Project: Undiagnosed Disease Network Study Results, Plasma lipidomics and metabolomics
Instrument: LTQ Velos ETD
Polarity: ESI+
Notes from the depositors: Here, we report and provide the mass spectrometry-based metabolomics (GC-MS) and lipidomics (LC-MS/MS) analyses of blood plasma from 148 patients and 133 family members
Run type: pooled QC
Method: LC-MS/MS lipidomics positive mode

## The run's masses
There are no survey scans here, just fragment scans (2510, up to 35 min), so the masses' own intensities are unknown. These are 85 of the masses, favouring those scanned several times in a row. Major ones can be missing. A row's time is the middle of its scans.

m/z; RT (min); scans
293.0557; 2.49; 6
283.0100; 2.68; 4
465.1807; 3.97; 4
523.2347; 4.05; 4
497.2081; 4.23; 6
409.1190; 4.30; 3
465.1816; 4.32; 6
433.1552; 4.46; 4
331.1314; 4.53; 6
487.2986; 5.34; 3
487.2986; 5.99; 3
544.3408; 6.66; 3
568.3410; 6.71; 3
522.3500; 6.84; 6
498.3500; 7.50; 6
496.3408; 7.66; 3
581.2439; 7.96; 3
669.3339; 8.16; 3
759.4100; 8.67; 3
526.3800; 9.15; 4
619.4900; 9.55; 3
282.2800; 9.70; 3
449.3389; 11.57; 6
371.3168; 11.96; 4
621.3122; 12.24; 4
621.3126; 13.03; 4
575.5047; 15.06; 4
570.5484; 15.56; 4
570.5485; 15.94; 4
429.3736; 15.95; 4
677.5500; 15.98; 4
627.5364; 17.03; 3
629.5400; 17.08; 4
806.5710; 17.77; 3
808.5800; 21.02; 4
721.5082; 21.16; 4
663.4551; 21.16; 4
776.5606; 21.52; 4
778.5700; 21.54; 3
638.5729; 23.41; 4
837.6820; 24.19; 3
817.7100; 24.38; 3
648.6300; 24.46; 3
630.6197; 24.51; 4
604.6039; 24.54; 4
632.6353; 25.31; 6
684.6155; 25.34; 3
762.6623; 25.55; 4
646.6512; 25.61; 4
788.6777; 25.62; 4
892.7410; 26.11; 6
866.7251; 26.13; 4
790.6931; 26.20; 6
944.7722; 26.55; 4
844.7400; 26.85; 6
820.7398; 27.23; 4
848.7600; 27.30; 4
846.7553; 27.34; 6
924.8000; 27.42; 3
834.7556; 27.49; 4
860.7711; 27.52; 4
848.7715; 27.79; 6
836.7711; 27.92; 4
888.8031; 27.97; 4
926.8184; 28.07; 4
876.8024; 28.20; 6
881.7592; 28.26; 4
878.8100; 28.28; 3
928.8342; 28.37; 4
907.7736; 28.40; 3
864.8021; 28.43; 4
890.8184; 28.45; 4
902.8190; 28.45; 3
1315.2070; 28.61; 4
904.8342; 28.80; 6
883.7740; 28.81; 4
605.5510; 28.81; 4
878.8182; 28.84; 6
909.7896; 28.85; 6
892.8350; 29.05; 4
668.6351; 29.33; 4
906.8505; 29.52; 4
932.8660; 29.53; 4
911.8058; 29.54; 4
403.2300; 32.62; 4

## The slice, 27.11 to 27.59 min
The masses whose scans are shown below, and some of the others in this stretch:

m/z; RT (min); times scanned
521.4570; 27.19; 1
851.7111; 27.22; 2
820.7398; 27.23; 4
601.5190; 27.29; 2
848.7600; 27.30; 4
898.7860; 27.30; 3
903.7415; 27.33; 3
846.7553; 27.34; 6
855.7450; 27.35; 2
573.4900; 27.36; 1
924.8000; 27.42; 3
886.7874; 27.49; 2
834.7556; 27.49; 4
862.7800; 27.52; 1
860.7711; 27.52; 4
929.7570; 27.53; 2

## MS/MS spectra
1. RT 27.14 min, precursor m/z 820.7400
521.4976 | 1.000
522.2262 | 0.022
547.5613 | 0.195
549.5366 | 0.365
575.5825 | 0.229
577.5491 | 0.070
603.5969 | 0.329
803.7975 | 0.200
Tentative composition C51H98NO6+.

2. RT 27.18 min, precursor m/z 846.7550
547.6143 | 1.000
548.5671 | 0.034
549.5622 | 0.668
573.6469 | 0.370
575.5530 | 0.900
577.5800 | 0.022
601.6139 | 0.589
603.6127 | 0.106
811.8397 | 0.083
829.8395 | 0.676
Tentative composition C53H100NO6+. A better scan would help confirm this.

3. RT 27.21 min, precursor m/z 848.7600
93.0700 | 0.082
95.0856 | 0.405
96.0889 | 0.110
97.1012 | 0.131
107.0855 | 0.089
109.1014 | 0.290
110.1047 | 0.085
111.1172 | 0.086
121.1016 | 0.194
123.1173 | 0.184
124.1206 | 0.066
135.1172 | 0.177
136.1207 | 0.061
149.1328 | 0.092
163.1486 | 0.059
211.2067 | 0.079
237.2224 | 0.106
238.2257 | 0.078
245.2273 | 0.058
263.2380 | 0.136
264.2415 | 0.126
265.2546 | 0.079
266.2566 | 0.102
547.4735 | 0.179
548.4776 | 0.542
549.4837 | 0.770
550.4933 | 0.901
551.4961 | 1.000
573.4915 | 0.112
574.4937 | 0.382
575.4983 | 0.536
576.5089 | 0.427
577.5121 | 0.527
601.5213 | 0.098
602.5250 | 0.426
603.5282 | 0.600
Ion formula C53H100NO6+; adduct and structure open. What was isolated is the M+2 isotope of that ion.

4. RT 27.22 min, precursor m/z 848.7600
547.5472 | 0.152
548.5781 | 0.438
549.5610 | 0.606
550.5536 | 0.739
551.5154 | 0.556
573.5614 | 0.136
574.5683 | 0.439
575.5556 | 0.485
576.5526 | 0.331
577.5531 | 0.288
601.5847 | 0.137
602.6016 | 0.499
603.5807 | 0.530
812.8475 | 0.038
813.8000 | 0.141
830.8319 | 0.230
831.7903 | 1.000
Ion formula C53H100NO6+; adduct and structure open. What was isolated is the M+2 isotope of that ion.

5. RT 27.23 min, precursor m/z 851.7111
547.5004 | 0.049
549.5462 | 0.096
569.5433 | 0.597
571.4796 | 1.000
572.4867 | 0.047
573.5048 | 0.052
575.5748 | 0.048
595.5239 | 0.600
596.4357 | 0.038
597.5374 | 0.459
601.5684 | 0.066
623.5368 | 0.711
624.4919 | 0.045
Tentative composition C53H96NaO6+. A better scan would help confirm this.

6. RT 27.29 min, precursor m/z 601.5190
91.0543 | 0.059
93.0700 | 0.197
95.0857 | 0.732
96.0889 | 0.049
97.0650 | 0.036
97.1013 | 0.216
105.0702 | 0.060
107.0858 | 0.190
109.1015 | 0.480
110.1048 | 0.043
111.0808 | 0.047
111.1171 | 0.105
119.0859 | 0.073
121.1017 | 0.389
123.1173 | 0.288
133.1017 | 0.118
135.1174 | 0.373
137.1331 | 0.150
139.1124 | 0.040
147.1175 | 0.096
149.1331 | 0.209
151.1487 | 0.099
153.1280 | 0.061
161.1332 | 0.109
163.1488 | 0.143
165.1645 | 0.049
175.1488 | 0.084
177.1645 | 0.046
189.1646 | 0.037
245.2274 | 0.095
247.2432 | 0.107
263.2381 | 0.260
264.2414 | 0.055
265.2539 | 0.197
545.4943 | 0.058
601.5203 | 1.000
Fragments: 121.1017 C9H13+, 109.1015 C8H13+, 95.0857 C7H11+. C39H69O4+; most likely C39H70O5 as [M+H-H2O]+. No structure assigned.

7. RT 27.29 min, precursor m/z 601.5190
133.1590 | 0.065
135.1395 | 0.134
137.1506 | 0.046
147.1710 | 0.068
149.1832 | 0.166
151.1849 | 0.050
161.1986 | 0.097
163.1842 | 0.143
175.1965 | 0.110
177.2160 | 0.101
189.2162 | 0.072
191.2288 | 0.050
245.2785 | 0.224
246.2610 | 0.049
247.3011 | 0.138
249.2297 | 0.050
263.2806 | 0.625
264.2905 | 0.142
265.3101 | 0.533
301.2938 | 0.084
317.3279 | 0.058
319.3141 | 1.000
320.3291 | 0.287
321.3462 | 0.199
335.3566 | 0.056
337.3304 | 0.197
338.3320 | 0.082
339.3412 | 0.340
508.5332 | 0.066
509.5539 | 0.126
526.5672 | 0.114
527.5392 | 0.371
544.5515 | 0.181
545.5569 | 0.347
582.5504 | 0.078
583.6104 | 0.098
Tentative composition C39H69O4+. A better scan would help confirm this.

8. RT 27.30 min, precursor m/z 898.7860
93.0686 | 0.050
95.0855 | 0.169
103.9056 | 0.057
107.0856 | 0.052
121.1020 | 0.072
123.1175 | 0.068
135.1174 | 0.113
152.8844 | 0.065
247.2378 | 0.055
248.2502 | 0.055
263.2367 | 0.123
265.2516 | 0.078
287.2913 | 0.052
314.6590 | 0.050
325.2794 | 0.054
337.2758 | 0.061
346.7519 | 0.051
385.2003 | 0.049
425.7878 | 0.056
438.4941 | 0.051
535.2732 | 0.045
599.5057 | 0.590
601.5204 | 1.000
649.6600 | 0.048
Fragments: 601.5204 C39H69O4+, 599.5057 C39H67O4+, 263.2367 C18H31O+, 135.1174 C10H15+, 121.1020 C9H13+, 95.0855 C7H11+. triacylglycerol; TG 54:5; C57H100O6; [M+NH4]+. Only the total of carbons and double bonds is known.

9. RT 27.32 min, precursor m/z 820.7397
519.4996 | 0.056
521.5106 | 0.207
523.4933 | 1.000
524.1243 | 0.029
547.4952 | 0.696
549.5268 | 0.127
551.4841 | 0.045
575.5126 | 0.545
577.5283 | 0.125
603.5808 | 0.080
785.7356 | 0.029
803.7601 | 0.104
Assigned product ions: 549.5268 C36H69O3+, 547.4952 C32H67O6+. Ion formula C51H98NO6+; adduct and structure open.

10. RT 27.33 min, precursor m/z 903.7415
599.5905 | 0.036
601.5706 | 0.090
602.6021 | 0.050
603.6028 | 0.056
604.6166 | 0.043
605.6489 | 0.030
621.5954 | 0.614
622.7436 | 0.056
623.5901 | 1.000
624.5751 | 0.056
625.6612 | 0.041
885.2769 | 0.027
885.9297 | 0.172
Comes out with scan 8, and the two masses fit one molecule, C57H100O6, as [M+NH4]+ there and [M+Na]+ here. The ion is then C57H100NaO6+.

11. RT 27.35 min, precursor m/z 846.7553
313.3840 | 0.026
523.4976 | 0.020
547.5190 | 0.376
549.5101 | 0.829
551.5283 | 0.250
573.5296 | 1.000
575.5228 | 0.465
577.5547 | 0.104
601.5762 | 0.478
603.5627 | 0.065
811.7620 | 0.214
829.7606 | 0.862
Ion formula C53H100NO6+; adduct and structure open. A better scan would help confirm this.

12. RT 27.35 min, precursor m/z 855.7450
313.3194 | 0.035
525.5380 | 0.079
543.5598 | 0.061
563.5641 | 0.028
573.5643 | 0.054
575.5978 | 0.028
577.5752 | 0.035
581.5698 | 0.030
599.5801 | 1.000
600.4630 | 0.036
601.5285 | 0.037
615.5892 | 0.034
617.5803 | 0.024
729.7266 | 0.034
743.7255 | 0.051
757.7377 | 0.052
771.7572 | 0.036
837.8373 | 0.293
Tentative composition C55H99O6+. This ion alone may not settle the call.

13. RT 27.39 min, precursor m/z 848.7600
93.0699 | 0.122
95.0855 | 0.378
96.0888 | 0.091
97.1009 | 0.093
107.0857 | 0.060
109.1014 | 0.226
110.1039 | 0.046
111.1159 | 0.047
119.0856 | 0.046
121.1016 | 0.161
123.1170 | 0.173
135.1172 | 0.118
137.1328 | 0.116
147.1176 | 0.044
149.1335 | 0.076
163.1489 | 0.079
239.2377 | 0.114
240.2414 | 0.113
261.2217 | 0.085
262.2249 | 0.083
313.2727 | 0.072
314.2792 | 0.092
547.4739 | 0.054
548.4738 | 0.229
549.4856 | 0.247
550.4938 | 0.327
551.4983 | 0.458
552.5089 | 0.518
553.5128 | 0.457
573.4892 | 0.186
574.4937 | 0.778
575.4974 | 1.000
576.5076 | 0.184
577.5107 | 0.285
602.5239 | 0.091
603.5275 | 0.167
Ion formula C53H100NO6+; adduct and structure open. What was isolated is the M+2 isotope of that ion.

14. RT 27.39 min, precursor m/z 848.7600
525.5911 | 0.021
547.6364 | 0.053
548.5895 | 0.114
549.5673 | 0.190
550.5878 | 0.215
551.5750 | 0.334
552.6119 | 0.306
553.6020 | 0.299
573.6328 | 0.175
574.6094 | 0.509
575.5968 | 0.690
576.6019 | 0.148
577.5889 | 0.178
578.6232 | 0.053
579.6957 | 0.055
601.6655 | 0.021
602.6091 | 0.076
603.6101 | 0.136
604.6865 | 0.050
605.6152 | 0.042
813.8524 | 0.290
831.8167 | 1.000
Tentative composition C53H100NO6+. What was isolated is the M+2 isotope of that ion.

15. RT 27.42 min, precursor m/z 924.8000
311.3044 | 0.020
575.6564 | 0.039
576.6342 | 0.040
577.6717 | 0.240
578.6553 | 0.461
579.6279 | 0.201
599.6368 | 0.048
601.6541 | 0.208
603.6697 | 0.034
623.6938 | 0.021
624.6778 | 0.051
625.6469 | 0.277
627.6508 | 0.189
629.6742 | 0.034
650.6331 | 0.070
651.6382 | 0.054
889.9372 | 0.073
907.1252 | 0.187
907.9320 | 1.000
Tentative composition C59H106NO6+. A better scan would help confirm this.

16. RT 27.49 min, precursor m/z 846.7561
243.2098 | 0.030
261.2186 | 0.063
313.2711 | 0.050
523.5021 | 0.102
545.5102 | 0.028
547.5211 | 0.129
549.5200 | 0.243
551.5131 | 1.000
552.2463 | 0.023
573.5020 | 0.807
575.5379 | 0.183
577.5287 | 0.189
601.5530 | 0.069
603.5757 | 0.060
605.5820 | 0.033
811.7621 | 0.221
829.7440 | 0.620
Ion formula C53H100NO6+; adduct and structure open. A better scan would help confirm this.

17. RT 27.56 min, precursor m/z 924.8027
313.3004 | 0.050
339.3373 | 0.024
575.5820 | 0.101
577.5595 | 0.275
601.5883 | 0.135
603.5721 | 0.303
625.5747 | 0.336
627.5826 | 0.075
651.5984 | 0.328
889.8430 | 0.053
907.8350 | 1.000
Ion formula C59H106NO6+; adduct and structure open. A better scan would help confirm this.

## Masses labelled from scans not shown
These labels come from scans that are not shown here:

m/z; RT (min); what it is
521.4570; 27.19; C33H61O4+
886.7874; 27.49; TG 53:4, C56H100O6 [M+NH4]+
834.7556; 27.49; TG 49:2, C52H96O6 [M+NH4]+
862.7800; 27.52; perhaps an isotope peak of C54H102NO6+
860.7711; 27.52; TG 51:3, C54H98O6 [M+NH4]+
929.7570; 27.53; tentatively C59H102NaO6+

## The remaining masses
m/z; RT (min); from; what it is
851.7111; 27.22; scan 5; tentatively C53H96NaO6+
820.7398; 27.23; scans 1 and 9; tentatively C51H98NO6+
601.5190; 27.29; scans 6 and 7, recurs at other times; probably C39H70O5 [M+H-H2O]+ (perhaps background, or a peak's tail)
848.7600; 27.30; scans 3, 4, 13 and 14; perhaps an isotope peak of C53H100NO6+
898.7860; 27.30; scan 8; TG 54:5, C57H100O6 [M+NH4]+
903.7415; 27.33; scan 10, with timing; probably [M+Na]+ of the molecule that gives 898.7860 (TG 54:5)
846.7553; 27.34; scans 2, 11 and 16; tentatively C53H100NO6+
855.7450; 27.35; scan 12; tentatively C55H99O6+
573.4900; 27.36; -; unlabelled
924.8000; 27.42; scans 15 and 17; tentatively C59H106NO6+

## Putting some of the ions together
- At 27.30 min, 2 masses probably come from one molecule, TG 54:5 (C57H100O6): 898.7860 [M+NH4]+ and 903.7415 [M+Na]+.